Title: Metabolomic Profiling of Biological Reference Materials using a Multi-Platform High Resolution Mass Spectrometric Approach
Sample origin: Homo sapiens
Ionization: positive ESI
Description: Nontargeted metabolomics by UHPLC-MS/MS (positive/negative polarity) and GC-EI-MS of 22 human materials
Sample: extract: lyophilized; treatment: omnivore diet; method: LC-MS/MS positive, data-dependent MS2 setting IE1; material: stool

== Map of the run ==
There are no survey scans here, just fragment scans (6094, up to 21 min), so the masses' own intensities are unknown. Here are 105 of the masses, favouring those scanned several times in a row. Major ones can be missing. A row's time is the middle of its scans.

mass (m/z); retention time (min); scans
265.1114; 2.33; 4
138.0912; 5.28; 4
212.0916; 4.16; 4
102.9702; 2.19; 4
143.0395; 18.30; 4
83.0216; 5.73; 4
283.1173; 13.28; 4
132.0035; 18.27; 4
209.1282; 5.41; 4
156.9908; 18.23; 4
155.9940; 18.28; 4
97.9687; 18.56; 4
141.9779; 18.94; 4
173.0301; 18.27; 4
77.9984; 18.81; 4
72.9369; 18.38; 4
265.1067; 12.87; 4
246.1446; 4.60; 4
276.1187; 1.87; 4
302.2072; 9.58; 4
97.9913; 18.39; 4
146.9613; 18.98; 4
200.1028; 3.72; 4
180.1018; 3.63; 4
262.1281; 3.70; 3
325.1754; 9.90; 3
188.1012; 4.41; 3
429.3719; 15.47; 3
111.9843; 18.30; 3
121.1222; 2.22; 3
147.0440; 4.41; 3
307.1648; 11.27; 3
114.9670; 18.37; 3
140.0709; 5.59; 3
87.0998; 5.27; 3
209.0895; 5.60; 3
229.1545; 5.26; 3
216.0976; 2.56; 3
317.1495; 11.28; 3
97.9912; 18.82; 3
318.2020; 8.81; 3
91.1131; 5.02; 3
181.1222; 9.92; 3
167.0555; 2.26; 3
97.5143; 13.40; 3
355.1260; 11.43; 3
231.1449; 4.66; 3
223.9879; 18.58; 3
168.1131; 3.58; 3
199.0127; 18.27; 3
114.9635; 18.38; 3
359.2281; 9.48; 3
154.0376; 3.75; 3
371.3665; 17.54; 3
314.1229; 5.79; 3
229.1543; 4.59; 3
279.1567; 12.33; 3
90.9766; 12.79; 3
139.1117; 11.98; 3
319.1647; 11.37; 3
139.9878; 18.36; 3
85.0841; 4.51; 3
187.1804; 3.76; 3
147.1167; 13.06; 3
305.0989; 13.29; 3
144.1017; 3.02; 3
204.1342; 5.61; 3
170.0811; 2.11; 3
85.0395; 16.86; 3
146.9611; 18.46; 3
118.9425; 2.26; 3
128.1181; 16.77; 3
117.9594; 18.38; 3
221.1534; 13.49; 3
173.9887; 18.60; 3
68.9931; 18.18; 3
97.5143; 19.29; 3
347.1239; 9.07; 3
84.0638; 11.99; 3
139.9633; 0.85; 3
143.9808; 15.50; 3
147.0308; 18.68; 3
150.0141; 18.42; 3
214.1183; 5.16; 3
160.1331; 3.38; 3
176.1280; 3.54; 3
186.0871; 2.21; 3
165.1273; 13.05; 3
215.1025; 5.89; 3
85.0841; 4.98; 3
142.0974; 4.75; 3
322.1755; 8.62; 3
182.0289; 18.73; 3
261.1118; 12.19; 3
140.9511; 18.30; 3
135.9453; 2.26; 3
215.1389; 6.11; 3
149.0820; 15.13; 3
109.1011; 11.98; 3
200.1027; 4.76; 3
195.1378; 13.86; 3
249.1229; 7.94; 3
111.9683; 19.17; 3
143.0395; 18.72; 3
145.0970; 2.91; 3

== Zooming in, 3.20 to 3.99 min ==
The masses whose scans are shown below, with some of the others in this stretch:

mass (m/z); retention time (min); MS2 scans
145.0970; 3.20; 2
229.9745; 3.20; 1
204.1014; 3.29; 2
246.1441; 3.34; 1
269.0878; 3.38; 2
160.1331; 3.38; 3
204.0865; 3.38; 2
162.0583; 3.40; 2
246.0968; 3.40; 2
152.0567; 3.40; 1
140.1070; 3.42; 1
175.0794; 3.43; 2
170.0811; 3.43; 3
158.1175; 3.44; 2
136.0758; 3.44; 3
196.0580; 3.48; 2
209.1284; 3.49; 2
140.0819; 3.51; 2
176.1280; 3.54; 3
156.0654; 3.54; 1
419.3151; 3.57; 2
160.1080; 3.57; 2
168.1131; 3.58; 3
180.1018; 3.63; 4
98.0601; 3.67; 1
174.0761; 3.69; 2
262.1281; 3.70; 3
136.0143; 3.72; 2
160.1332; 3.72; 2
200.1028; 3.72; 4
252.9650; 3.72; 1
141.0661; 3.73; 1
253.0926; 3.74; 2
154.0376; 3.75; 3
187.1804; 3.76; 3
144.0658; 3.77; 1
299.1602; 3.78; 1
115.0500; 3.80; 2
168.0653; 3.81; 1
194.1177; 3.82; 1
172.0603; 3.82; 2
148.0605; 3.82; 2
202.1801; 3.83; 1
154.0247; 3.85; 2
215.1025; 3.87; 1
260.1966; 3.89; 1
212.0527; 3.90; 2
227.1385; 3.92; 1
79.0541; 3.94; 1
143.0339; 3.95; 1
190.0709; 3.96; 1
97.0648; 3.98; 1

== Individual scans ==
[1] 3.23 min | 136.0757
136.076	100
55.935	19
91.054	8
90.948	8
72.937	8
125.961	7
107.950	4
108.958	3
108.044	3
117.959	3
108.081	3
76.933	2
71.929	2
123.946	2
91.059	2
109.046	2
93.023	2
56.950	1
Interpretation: Ion formula probably C8H10NO+.

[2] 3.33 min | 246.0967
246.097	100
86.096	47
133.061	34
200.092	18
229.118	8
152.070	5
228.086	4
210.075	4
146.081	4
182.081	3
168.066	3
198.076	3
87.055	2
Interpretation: Ion C10H16NO6+, likely [M+H]+ of C10H15NO6; structure open. Confidence 0.74.
Assigned peaks: 86.096 = C5H12N+; 146.081 = C6H12NO3+; 152.070 = C8H10NO2+ (loss of C2H6O4); 168.066 = C8H10NO3+ (loss of C2H6O3); 182.081 = C9H12NO3+ (loss of CH2O2 + H2O); 198.076 = C9H12NO4+ (loss of CH4O2); 200.092 = C9H14NO4+ (loss of CH2O2); 210.075 = C10H12NO4+ (loss of 2 H2O); 228.086 = C10H14NO5+ (loss of H2O); 246.097 = precursor
Possible structures for C10H15NO6 [M+H]+ (probability): O=C(O)CCC(C(=O)O)N1CCCC1C(=O)O, p=0.08; Mycosporine glycine, COC1=C(NCC(=O)O)CC(O)(CO)CC1=O, p=0.04; other, p=0.88

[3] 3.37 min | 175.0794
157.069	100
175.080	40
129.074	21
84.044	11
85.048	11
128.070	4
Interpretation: The ion is C7H12NO4+. What was isolated is the M+1 isotope of that ion.

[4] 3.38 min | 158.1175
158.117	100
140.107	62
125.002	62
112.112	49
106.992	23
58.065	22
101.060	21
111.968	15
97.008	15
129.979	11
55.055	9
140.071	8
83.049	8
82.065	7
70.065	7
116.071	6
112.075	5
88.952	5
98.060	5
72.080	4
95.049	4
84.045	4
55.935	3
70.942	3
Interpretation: The ion is C8H16NO2+. This scan alone may not settle the call. Confidence 0.97.
Assigned peaks: 55.055 = C4H7+; 58.065 = C3H8N+; 70.065 = C4H8N+ (loss of C4H8O2); 72.080 = C4H10N+ (loss of C4H6O2); 82.065 = C5H8N+ (loss of C3H8O2); 83.049 = C5H7O+ (loss of C3H9NO); 84.045 = C4H6NO+ (loss of C4H10O); 95.049 = C6H7O+; 98.060 = C5H8NO+ (loss of C3H8O); 101.060 = C5H9O2+ (loss of C3H7N); 112.075 = C6H10NO+ (loss of C2H6O); 112.112 = C7H14N+ (loss of CH2O2); 116.071 = C5H10NO2+ (loss of C3H6); 140.107 = C8H14NO+ (loss of H2O); 158.117 = precursor

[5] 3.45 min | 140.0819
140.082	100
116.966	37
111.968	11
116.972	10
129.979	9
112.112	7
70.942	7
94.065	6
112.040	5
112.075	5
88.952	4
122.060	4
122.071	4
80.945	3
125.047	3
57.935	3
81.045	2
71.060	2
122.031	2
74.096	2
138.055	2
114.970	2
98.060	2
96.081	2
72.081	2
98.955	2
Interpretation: Ion formula probably C6H10N3O+. This ion alone may not settle the call.

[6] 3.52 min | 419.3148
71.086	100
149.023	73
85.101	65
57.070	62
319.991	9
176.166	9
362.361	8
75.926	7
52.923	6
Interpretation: Ion C26H43O4+, likely [M+H]+ of C26H42O4; structure open. Confidence 0.96.
Assigned peaks: 57.070 = C4H9+; 71.086 = C5H11+; 85.101 = C6H13+; 149.023 = C8H5O3+

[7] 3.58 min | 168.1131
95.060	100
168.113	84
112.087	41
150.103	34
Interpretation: [M+H]+ of C8H13N3O; a weak lead is N-[2-(1H-imidazol-5-yl)ethyl]propanamide, CCC(=O)NCCc1cnc[nH]1 or something close to it. This structure is predicted, not taken from a compound database. Confidence 0.70. Class: Azoles.
Assigned peaks: 95.060 = C5H7N2+ (loss of C3H7NO); 112.087 = C5H10N3+ (loss of C3H4O); 150.103 = C8H12N3+ (loss of H2O); 168.113 = precursor

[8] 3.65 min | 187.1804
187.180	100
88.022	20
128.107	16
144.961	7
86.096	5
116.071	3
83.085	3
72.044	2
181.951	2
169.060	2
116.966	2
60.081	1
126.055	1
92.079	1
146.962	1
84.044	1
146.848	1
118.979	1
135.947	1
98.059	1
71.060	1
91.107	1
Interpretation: The ion is C10H23N2O+.

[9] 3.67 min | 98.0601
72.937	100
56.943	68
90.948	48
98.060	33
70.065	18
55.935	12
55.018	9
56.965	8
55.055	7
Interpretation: The ion is C5H8NO+. Some main peaks are unassigned, so the spectrum may be mixed.

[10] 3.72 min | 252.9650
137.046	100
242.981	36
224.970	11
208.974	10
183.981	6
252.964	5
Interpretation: Precursor loses CO to 224.970.

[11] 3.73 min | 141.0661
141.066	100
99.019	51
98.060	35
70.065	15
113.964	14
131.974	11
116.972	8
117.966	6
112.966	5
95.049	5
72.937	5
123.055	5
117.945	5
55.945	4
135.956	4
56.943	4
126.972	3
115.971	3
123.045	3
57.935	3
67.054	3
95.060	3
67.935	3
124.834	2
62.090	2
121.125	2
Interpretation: Ion formula probably C6H9N2O2+. Confidence 0.65.
Assigned peaks: 67.054 = C5H7+ (loss of CH2N2O2); 70.065 = C4H8N+ (loss of C2HNO2); 95.060 = C5H7N2+ (loss of CH2O2); 98.060 = C5H8NO+ (loss of HNCO); 99.019 = C3H3N2O2+ (loss of C3H6); 123.055 = C6H7N2O+ (loss of H2O); 141.066 = precursor

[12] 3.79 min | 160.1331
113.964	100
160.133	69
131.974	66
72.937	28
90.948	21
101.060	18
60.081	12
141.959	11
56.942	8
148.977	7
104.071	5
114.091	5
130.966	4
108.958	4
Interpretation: Ion formula probably C8H18NO2+. Some main peaks are unassigned, so the spectrum may be mixed.

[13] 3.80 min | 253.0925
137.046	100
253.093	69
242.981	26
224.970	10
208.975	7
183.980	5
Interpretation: Ion C10H13N4O4+, likely [M+H]+ of C10H12N4O4; structure open. Confidence 0.91.
Assigned peaks: 137.046 = C5H5N4O+; 253.093 = precursor
Possible structures for C10H12N4O4 [M+H]+ (probability): O=c1[nH]cnc2c1ncn2C1COC(CO)C1O, p=0.10; Deoxyinosine, O=c1[nH]cnc2c1ncn2C1CC(O)C(CO)O1, p=0.04; other, p=0.86

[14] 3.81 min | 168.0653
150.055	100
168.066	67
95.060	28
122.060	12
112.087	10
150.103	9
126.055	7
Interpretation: Ion C8H10NO3+, likely [M+H]+ of C8H9NO3; structure open. Confidence 0.80.
Assigned peaks: 122.060 = C7H8NO+ (loss of CH2O2); 126.055 = C6H8NO2+ (loss of C2H2O); 150.055 = C8H8NO2+ (loss of H2O); 168.066 = precursor
Possible structures for C8H9NO3 [M+H]+ (probability): Pyridoxal, Cc1ncc(CO)c(C=O)c1O, p=0.21; other, p=0.79

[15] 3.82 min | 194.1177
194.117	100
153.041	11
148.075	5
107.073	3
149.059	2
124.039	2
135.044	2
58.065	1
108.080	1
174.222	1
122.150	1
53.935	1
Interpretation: Ion formula probably C11H16NO2+. Confidence 0.64.
Assigned peaks: 58.065 = C3H8N+; 107.073 = C7H9N+•; 108.080 = C7H10N+ (loss of C4H6O2); 124.039 = C6H6NO2+ (loss of C5H10); 135.044 = C8H7O2+ (loss of C3H9N); 148.075 = C9H10NO+ (loss of C2H6O); 149.059 = C9H9O2+ (loss of C2H7N); 194.117 = precursor

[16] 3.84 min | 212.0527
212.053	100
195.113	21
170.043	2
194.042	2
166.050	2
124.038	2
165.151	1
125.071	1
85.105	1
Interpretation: Ion formula probably C7H11NNaO5+. This scan alone may not settle the call.

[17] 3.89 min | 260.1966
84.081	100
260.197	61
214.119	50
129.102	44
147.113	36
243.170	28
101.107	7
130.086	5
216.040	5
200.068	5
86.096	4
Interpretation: [M+H]+ of C12H25N3O3; a weak lead is H-Lys-Leu-OH, CC(C)CC(NC(=O)C(N)CCCCN)C(=O)O or something close to it. Confidence 0.56.
Assigned peaks: 84.081 = C5H10N+; 86.096 = C5H12N+; 101.107 = C5H13N2+; 129.102 = C6H13N2O+; 130.086 = C6H12NO2+; 147.113 = C6H15N2O2+; 243.170 = C12H23N2O3+ (loss of NH3); 260.197 = precursor

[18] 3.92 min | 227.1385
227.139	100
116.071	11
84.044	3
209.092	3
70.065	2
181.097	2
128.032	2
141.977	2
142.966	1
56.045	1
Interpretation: Ion C11H19N2O3+, likely [M+H]+ of C11H18N2O3; structure open. Confidence 0.80. Class: Carboxylic acids and derivatives.
Assigned peaks: 70.065 = C4H8N+; 84.044 = C4H6NO+; 116.071 = C5H10NO2+; 181.097 = C9H13N2O2+ (loss of C2H6O); 227.139 = precursor

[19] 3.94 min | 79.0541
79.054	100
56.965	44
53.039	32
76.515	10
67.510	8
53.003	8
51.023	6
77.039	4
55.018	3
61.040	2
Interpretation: The ion is C6H7+.

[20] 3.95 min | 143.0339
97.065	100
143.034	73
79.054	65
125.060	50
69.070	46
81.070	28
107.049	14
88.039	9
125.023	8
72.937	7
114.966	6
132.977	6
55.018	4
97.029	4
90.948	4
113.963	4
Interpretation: Ion C6H7O4+, likely [M+H]+ of C6H6O4; structure open. Some main peaks are unassigned, so the spectrum may be mixed.

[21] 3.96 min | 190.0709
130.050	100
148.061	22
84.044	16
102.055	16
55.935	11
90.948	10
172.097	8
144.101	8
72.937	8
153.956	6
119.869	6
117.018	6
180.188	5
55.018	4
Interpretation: [M+H]+ of C7H11NO5; best candidate, uncertain: N-acetyl-dl-glutamic acid, CC(=O)NC(CCC(=O)O)C(=O)O. Confidence 0.56. Class: Carboxylic acids and derivatives.
Assigned peaks: 55.018 = C3H3O+; 84.044 = C4H6NO+; 102.055 = C4H8NO2+ (loss of C3H4O3); 117.018 = C4H5O4+ (loss of C3H7NO); 130.050 = C5H8NO3+ (loss of C2H4O2); 148.061 = C5H10NO4+ (loss of C2H2O)
Possible structures for C7H11NO5 [M+H]+ (probability): N-acetyl-dl-glutamic acid, CC(=O)NC(CCC(=O)O)C(=O)O, p=0.56; other, p=0.44

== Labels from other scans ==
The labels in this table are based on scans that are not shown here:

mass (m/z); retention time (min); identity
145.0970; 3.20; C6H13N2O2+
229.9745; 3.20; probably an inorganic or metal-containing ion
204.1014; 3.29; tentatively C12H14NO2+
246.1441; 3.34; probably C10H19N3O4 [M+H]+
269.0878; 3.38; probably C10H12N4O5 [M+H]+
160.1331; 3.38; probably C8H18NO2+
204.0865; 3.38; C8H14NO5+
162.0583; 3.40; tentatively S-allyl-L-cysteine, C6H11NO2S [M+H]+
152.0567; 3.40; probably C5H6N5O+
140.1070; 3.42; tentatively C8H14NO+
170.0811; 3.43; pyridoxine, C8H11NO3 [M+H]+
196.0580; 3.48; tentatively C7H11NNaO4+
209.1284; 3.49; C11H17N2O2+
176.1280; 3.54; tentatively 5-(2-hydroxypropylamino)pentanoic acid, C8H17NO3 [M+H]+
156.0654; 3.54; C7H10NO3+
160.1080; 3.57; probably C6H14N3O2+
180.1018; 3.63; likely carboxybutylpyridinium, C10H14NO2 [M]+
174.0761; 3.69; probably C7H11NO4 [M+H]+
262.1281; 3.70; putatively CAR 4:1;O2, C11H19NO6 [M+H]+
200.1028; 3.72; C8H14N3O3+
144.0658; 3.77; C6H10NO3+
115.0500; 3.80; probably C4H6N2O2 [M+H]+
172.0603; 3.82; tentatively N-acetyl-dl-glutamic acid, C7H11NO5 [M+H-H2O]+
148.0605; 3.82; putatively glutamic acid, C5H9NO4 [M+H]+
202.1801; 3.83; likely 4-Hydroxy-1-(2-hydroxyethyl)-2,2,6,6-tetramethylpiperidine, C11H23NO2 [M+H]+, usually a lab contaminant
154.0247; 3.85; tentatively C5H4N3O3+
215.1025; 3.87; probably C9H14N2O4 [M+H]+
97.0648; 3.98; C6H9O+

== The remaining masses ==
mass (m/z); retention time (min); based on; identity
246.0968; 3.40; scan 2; probably C10H15NO6 [M+H]+
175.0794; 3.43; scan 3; perhaps an isotope peak of C7H12NO4+
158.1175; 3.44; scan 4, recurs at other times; probably C8H16NO2+ (perhaps background, or a peak's tail)
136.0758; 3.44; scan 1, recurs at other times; tentatively C8H10NO+ (perhaps background, or a peak's tail)
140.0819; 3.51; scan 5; tentatively C6H10N3O+
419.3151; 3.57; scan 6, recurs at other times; probably C26H42O4 [M+H]+ (perhaps background, or a peak's tail)
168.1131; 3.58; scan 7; tentatively N-[2-(1H-imidazol-5-yl)ethyl]propanamide or an isomer, C8H13N3O [M+H]+
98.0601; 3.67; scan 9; probably C5H8NO+ (the spectrum may be mixed)
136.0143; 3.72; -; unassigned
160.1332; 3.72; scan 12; tentatively C8H18NO2+ (the spectrum may be mixed)
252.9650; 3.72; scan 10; unassigned
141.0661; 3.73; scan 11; tentatively C6H9N2O2+
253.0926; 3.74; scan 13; probably C10H12N4O4 [M+H]+
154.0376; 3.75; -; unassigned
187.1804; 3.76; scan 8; probably C10H23N2O+
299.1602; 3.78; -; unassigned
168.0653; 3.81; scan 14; probably C8H9NO3 [M+H]+
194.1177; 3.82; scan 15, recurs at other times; tentatively C11H16NO2+ (perhaps background, or a peak's tail)
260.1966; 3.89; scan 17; tentatively H-Lys-Leu-OH or an isomer, C12H25N3O3 [M+H]+
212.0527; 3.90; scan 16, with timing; probably [M+Na]+ of the molecule that gives 190.0709 (tentatively N-acetyl-dl-glutamic acid)
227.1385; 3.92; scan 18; probably C11H18N2O3 [M+H]+
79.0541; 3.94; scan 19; probably C6H7+
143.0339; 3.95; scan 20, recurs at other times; probably C6H6O4 [M+H]+ (the spectrum may be mixed) (perhaps background, or a peak's tail)
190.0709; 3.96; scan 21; tentatively N-acetyl-dl-glutamic acid, C7H11NO5 [M+H]+

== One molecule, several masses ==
- At 3.96 min, 2 masses probably come from one molecule, tentatively N-acetyl-dl-glutamic acid (C7H11NO5): 190.0709 [M+H]+ and 212.0527 [M+Na]+.